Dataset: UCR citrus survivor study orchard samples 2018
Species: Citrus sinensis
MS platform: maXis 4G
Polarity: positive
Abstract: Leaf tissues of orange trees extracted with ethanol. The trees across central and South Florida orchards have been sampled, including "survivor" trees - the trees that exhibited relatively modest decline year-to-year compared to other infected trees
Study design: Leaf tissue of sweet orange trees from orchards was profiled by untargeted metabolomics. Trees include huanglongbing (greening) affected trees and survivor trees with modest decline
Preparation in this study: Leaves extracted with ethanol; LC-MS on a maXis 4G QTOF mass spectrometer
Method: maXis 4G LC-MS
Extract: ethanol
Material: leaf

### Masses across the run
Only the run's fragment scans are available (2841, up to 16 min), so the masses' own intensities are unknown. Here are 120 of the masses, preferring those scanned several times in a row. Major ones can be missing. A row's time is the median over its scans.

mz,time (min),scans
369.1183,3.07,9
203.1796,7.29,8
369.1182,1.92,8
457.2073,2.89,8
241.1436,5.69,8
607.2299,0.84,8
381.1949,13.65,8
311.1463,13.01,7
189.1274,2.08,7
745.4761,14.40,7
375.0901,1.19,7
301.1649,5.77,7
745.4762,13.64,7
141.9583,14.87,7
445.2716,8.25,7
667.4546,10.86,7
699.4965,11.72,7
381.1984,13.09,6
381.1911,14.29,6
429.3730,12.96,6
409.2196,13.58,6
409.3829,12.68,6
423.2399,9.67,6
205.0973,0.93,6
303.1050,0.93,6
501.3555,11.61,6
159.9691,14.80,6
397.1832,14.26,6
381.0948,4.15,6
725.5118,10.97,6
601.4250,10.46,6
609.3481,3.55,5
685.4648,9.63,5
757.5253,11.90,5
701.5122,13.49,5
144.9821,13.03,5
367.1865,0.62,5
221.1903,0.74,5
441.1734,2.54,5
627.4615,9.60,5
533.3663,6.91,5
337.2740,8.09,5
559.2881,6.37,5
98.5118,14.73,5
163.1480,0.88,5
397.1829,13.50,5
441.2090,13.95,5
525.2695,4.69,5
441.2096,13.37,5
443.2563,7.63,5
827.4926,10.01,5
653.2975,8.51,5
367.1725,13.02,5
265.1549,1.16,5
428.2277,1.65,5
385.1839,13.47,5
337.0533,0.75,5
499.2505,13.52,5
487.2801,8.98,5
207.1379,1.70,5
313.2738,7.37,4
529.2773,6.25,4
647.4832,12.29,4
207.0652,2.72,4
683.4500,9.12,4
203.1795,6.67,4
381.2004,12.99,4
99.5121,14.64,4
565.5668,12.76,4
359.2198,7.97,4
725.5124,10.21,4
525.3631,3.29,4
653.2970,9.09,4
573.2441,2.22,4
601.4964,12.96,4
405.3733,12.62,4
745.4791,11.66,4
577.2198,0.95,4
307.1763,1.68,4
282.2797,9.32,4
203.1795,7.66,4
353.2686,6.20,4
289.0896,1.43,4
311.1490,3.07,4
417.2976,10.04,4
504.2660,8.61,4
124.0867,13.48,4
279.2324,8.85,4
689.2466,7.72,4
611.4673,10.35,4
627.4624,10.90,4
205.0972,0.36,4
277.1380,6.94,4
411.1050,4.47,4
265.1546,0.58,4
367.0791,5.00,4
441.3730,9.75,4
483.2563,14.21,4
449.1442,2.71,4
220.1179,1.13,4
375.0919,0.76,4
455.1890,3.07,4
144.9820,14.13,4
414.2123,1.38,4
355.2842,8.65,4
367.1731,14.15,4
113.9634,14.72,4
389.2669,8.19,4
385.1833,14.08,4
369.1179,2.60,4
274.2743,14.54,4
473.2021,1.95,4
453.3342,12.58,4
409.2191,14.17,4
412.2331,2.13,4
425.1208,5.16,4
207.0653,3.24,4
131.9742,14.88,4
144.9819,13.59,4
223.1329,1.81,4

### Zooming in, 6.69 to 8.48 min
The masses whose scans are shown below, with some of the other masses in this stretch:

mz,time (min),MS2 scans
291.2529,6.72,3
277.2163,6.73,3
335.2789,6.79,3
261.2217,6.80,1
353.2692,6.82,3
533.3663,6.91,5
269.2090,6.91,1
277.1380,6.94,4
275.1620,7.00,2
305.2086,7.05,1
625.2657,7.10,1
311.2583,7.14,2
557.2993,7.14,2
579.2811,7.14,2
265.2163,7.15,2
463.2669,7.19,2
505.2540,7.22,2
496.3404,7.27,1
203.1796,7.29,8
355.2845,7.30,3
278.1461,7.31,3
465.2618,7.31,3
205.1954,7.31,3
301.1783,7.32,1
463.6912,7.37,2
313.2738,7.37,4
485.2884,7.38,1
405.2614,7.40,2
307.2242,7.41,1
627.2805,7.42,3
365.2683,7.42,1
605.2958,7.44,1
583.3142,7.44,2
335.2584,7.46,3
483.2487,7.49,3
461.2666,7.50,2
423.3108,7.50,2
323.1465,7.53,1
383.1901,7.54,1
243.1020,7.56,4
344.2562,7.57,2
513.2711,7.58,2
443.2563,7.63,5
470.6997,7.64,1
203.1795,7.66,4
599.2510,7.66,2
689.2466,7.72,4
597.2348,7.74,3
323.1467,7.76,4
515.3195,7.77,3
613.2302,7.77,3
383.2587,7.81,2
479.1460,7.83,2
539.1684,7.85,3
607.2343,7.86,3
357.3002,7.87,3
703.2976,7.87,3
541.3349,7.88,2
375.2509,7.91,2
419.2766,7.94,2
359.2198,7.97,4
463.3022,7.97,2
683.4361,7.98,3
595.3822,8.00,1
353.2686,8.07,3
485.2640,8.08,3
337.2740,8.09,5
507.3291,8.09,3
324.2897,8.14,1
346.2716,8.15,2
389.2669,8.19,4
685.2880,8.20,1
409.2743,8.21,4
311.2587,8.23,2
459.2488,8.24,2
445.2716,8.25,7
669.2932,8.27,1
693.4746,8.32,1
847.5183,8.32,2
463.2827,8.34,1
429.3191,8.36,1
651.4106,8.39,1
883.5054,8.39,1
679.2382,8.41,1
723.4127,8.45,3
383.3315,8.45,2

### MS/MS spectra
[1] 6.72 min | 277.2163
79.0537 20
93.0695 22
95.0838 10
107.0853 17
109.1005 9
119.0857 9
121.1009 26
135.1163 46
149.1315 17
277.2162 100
Ion formula C18H29O2+; adduct and structure open. Likely class: Fatty Acyls.
Annotated peaks: 79.0537 = C6H7+ (loss of C12H22O2); 93.0695 = C7H9+ (loss of C11H20O2); 107.0853 = C8H11+ (loss of C10H18O2); 109.1005 = C8H13+ (loss of C10H16O2); 119.0857 = C9H11+ (loss of C9H18O2); 121.1009 = C9H13+ (loss of C9H16O2); 135.1163 = C10H15+ (loss of C8H14O2); 149.1315 = C11H17+ (loss of C7H12O2); 277.2162 = C18H29O2+ (precursor)

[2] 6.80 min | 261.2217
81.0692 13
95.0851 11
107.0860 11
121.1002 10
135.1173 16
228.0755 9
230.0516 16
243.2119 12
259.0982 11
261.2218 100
Ion formula C18H29O+; adduct and structure open. May be an in-source fragment.
Annotated peaks: 81.0692 = C6H9+ (loss of C12H20O); 95.0851 = C7H11+ (loss of C11H18O); 107.0860 = C8H11+ (loss of C10H18O); 121.1002 = C9H13+ (loss of C9H16O); 135.1173 = C10H15+ (loss of C8H14O); 261.2218 = C18H29O+ (precursor)

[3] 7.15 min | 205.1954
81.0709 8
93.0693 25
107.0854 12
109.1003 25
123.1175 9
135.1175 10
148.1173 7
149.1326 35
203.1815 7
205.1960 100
Ion formula C15H25+; adduct and structure open.
Annotated peaks: 93.0693 = C7H9+ (loss of C8H16); 107.0854 = C8H11+ (loss of C7H14); 109.1003 = C8H13+ (loss of C7H12); 123.1175 = C9H15+ (loss of C6H10); 135.1175 = C10H15+ (loss of C5H10); 149.1326 = C11H17+ (loss of C4H8); 205.1960 = C15H25+ (precursor)

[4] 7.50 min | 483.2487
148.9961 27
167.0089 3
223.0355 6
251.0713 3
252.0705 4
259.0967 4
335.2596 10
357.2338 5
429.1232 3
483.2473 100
Ion formula C23H41NaO7P+; adduct and structure open. Another ion of the same compound would help confirm this.

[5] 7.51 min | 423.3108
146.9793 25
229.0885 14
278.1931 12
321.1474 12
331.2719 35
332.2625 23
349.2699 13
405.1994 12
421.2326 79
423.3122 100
Ion formula probably C25H43O5+. This scan alone may not settle the call. Much of the strong signal is not assigned to this ion.

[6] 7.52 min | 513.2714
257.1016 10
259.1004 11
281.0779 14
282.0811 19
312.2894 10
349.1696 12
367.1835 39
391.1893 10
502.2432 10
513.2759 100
No confident match or formula.

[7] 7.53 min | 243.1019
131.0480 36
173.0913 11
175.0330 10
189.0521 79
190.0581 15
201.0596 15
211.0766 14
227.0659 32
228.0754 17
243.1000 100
Ion formula probably C15H15O3+. Much of the strong signal is not assigned to this ion.

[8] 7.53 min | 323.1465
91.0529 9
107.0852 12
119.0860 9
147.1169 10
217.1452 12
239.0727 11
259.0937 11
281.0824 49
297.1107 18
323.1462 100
Small ions: 147.1169 C11H15+, 107.0852 C8H11+.

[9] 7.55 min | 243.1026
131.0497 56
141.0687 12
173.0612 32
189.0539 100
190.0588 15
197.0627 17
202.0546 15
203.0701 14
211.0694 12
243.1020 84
Ion formula C15H15O3+; adduct and structure open. This scan alone may not settle the call.
Structure candidates for C15H16O4 [M+H-H2O]+, most likely first: 0.19 Auraptenol, C=C(C)C(O)Cc1c(OC)ccc2ccc(=O)oc12; 0.06 Micromarin F, COc1ccc2ccc(=O)oc2c1CC=C(C)CO; 0.75 none of these
Annotated peaks: 131.0497 = C9H7O+ (loss of C6H8O2); 141.0687 = C11H9+ (loss of C4H6O3); 189.0539 = C11H9O3+ (loss of C4H6); 203.0701 = C12H11O3+ (loss of C3H4); 243.1020 = C15H15O3+ (precursor)

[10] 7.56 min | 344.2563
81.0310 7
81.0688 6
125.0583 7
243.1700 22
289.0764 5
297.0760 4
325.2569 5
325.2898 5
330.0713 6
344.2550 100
Ion formula C20H35NNaO2+; adduct and structure open. Another ion of the same compound would help confirm this.

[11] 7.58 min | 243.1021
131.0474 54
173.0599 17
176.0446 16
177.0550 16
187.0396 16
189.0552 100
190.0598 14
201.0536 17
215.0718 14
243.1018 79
Ion formula C15H15O3+; adduct and structure open. This scan alone may not settle the call.
Structure candidates for C15H16O4 [M+H-H2O]+, most likely first: 0.19 Auraptenol, C=C(C)C(O)Cc1c(OC)ccc2ccc(=O)oc12; 0.06 Micromarin F, COc1ccc2ccc(=O)oc2c1CC=C(C)CO; 0.75 none of these
Annotated peaks: 173.0599 = C11H9O2+ (loss of C4H6O); 177.0550 = C10H9O3+ (loss of C5H6); 187.0396 = C11H7O3+ (loss of C4H8); 189.0552 = C11H9O3+ (loss of C4H6); 201.0536 = C12H9O3+ (loss of C3H6); 243.1018 = C15H15O3+ (precursor)

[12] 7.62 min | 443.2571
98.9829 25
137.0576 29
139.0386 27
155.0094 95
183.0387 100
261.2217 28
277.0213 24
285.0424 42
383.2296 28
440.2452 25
Small ions: 139.0386 C7H7O3+.

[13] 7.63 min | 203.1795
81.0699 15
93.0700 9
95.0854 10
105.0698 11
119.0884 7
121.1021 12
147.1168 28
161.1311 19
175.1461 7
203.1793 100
Ion formula C15H23+; adduct and structure open.

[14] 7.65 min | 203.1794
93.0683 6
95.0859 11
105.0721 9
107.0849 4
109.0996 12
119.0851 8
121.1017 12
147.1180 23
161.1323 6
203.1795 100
Ion formula C15H23+; adduct and structure open. This scan alone may not settle the call.

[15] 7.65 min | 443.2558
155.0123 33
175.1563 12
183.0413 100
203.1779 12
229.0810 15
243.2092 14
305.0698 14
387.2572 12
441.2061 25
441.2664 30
Ion formula probably C23H40O6P+. Another ion of the same compound would help confirm this.

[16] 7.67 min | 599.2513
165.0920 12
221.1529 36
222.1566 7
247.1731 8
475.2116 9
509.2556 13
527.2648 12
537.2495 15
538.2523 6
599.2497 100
Ion formula probably C33H35N4O7+. The call may need more than this one scan.
Annotated peaks: 221.1529 = C14H21O2+; 509.2556 = C31H33N4O3+ (loss of C2H2O4); 527.2648 = C31H35N4O4+ (loss of C2O3); 537.2495 = C32H33N4O4+ (loss of CH2O3); 599.2497 = C33H35N4O7+ (precursor)

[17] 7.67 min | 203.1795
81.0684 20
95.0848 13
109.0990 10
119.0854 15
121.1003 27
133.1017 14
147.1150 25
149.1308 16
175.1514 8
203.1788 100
Ion formula C15H23+; adduct and structure open.

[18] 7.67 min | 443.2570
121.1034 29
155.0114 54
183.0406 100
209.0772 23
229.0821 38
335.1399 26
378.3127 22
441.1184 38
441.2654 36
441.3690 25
Not annotated.

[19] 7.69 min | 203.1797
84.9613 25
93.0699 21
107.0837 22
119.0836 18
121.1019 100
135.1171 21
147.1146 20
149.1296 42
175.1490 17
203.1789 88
Ion formula C15H23+; adduct and structure open.

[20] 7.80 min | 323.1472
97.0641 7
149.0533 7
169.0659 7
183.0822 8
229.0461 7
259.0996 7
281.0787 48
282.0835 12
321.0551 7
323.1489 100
Unknown.

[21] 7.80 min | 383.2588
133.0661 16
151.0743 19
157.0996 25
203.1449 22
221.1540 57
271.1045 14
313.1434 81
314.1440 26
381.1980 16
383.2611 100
Unknown.

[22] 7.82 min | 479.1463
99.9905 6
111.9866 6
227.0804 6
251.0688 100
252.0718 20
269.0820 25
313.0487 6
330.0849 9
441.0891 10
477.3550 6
Ion formula probably C28H24NaO6+. This scan alone may not settle the call.

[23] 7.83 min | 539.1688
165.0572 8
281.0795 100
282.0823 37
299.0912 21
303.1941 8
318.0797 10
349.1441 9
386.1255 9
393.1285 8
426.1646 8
Ion formula probably C30H28NaO8+.
Annotated peaks: 281.0795 = C17H13O4+; 299.0912 = C17H15O5+; 349.1441 = C22H21O4+ (loss of C8H7NaO4)

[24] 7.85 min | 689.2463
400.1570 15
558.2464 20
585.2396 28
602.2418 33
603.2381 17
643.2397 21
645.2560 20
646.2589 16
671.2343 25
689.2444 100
Formula candidates: C38H38N2NaO9+, score 0.22. Losses from the precursor: H2O to 671.2343, CO2 to 645.2560, CH2O2 to 643.2397.

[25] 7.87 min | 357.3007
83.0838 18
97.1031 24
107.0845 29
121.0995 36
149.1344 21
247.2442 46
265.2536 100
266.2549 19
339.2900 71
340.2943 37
Ion formula C21H41O4+; adduct and structure open. This scan alone may not settle the call.

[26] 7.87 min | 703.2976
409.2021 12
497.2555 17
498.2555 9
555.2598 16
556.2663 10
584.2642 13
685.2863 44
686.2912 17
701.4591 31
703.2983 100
Ion formula probably C37H43N4O10+.
Structure candidates for C37H42N4O10 [M+H]+, most likely first: 0.21 CCC1c2cc3[nH]c(c(C(=O)C(=O)OC)c4nc(cc5[nH]c(cc(n2)C1C)c(C(C)=O)c5C)C(C)(O)C4(O)CCC(=O)OC)c(C(=O)OC)c3C; 0.12 CCC1(O)c2cc3[nH]c(c(C(=O)C(=O)OC)c4nc(cc5[nH]c(cc(n2)C1(C)O)c(C(C)=O)c5C)C(C)C4CCC(=O)OC)c(C(=O)OC)c3C; 0.67 none of these
Annotated peaks: 409.2021 = C26H25N4O+; 584.2642 = C35H38NO7+ (loss of C2H5N3O3); 685.2863 = C37H41N4O9+ (loss of H2O); 703.2983 = C37H43N4O10+ (precursor)

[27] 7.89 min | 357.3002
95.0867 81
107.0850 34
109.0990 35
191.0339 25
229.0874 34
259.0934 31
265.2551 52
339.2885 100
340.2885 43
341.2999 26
Ion formula C21H41O4+; adduct and structure open. Much of the strong signal is not assigned to this ion.

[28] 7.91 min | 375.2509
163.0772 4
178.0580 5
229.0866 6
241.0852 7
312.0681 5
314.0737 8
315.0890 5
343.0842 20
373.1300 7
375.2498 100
Ion formula C21H36NaO4+; adduct and structure open. Another ion of the same compound would help confirm this.

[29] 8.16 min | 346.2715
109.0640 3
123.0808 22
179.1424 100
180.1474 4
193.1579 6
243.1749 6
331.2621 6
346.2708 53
Ion formula C20H37NNaO2+; adduct and structure open. Another ion of the same compound would help confirm this.
Annotated peaks: 123.0808 = C8H11O+; 179.1424 = C12H19O+ (loss of C8H18NNaO); 193.1579 = C13H21O+ (loss of C7H16NNaO); 346.2708 = C20H37NNaO2+ (precursor)

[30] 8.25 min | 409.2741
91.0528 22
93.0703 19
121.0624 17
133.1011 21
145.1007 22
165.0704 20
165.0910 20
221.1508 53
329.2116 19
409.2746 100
Ion formula C27H37O3+; adduct and structure open. This scan alone may not settle the call. Much of the strong signal is not assigned to this ion.

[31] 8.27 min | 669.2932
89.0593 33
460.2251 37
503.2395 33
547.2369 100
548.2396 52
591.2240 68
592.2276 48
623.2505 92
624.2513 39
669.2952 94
Losses from the precursor: C2H6O to 623.2505. Small ions: 89.0593 C4H9O2+. Often a marker: 89.0593 (polyethylene glycol unit); isomers are possible.

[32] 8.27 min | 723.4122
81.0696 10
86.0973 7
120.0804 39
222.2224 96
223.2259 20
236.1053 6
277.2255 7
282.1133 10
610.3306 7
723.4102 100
Small ions: 120.0804 C8H10N+, 81.0696 C6H9+. Often a marker: 120.0804 (phenylalanine immonium); isomers are possible.

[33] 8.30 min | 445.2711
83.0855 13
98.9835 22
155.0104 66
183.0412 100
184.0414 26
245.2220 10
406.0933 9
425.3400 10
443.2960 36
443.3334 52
Ion formula C23H42O6P+; adduct and structure open. Another ion of the same compound would help confirm this.
Annotated peaks: 83.0855 = C6H11+; 98.9835 = H4O4P+; 155.0104 = C3H8O5P+; 183.0412 = C5H12O5P+

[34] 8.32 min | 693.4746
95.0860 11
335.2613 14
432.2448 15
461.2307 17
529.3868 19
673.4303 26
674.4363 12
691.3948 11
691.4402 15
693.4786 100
Ion formula probably C34H70NaO12+. Another ion of the same compound would help confirm this.

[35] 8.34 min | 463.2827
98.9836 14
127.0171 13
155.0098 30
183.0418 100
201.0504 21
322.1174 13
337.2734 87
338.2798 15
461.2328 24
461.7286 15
[M+H]+ of C23H43O7P; a weak lead is CCCCCC=CCC=CCCCCCCCC(=O)OCC(O)COP(=O)(O)OCC or something close to it. Likely class: Glycerophospholipids.
Structure candidates for C23H43O7P [M+H]+, most likely first: 0.41 CCCCCC=CCC=CCCCCCCCC(=O)OCC(O)COP(=O)(O)OCC; 0.05 CCCCCC=CCC=CCCCCCCCC(=O)OC(CO)COP(=O)(O)OCC (in silico); 0.54 none of these
Annotated peaks: 98.9836 = H4O4P+; 155.0098 = C3H8O5P+; 183.0418 = C5H12O5P+; 337.2734 = C21H37O3+ (loss of C2H7O4P)

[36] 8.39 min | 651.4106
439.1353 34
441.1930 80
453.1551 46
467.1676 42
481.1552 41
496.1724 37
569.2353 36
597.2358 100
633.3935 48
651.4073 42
Ion formula probably C36H59O10+. Much of the strong signal is not assigned to this ion.

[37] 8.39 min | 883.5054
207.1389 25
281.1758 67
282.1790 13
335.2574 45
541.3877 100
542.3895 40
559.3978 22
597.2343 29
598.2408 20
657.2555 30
Losses from the precursor: C12H20O10 to 559.3978.

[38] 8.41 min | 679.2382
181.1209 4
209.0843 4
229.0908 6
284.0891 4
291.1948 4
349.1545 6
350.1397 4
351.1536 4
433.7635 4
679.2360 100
Ion formula probably C35H36N4NaO9+. Another ion of the same compound would help confirm this.
Annotated peaks: 181.1209 = C9H15N3O+•; 284.0891 = C14H15NNaO4+; 291.1948 = C18H27O3+; 351.1536 = C17H23N2O6+; 679.2360 = C35H36N4NaO9+ (precursor)

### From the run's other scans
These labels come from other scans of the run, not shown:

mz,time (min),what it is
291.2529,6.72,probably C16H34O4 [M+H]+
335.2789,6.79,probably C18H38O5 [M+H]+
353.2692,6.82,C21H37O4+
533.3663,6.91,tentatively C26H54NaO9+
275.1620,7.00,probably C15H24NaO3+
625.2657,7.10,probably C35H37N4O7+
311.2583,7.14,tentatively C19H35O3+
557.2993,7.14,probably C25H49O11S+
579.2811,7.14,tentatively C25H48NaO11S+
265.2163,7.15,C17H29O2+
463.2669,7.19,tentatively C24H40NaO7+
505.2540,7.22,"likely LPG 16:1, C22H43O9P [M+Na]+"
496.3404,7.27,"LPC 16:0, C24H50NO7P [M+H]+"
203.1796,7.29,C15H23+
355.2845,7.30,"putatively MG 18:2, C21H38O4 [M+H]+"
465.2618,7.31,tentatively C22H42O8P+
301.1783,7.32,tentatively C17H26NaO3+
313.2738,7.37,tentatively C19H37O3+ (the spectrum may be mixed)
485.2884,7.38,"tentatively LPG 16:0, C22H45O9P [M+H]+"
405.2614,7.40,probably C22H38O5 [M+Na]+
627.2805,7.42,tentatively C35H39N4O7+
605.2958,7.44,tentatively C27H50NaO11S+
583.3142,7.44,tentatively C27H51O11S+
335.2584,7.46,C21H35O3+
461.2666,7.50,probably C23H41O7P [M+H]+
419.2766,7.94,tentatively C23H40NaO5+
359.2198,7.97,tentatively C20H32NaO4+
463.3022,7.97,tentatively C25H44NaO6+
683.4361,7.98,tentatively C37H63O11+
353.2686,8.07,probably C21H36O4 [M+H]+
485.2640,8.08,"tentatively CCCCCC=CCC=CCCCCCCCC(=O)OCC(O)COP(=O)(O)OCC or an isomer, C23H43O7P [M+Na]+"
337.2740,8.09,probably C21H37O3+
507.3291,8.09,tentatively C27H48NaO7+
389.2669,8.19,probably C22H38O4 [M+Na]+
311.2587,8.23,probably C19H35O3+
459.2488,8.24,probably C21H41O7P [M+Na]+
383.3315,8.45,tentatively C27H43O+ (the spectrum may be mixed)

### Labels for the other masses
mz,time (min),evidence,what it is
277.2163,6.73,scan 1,C18H29O2+
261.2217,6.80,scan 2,C18H29O+
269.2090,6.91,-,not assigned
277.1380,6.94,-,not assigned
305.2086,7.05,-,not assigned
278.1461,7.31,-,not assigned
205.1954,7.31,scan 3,C15H25+
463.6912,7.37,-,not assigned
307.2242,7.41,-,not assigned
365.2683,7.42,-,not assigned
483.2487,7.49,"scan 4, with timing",probably [M+Na]+ of the molecule that gives 461.2666 (C23H41O7P)
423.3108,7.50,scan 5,tentatively C25H43O5+ (the spectrum may be mixed)
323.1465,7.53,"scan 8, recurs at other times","not assigned (perhaps background, or a peak's tail)"
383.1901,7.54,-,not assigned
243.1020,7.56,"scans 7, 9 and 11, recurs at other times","tentatively C15H15O3+ (the spectrum may be mixed) (perhaps background, or a peak's tail)"
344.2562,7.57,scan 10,probably C20H35NNaO2+
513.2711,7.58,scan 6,not assigned
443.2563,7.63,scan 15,tentatively C23H40O6P+
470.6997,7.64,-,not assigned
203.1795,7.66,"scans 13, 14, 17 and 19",probably C15H23+
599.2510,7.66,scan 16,tentatively C33H35N4O7+
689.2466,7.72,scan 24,not assigned
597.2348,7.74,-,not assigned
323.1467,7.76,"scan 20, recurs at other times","not assigned (perhaps background, or a peak's tail)"
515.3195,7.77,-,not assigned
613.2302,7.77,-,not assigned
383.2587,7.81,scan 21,not assigned
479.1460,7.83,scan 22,tentatively C28H24NaO6+
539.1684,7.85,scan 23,tentatively C30H28NaO8+
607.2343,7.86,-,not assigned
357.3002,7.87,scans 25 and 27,probably C21H41O4+
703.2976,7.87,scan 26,tentatively C37H43N4O10+
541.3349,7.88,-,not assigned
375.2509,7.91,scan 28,probably C21H36NaO4+
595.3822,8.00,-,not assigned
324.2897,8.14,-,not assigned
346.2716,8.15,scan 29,probably C20H37NNaO2+
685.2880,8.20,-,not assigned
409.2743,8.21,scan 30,probably C27H37O3+ (the spectrum may be mixed)
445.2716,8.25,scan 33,probably C23H42O6P+
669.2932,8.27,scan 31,not assigned
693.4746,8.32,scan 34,tentatively C34H70NaO12+
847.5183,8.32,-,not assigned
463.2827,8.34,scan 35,"tentatively CCCCCC=CCC=CCCCCCCCC(=O)OCC(O)COP(=O)(O)OCC or an isomer, C23H43O7P [M+H]+"
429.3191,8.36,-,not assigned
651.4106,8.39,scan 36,tentatively C36H59O10+ (the spectrum may be mixed)
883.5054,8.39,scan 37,not assigned
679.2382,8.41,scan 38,tentatively C35H36N4NaO9+
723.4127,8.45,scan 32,not assigned

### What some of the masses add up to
- At 7.50 min, 2 masses probably come from one molecule, C23H41O7P: 461.2666 [M+H]+ and 483.2487 [M+Na]+.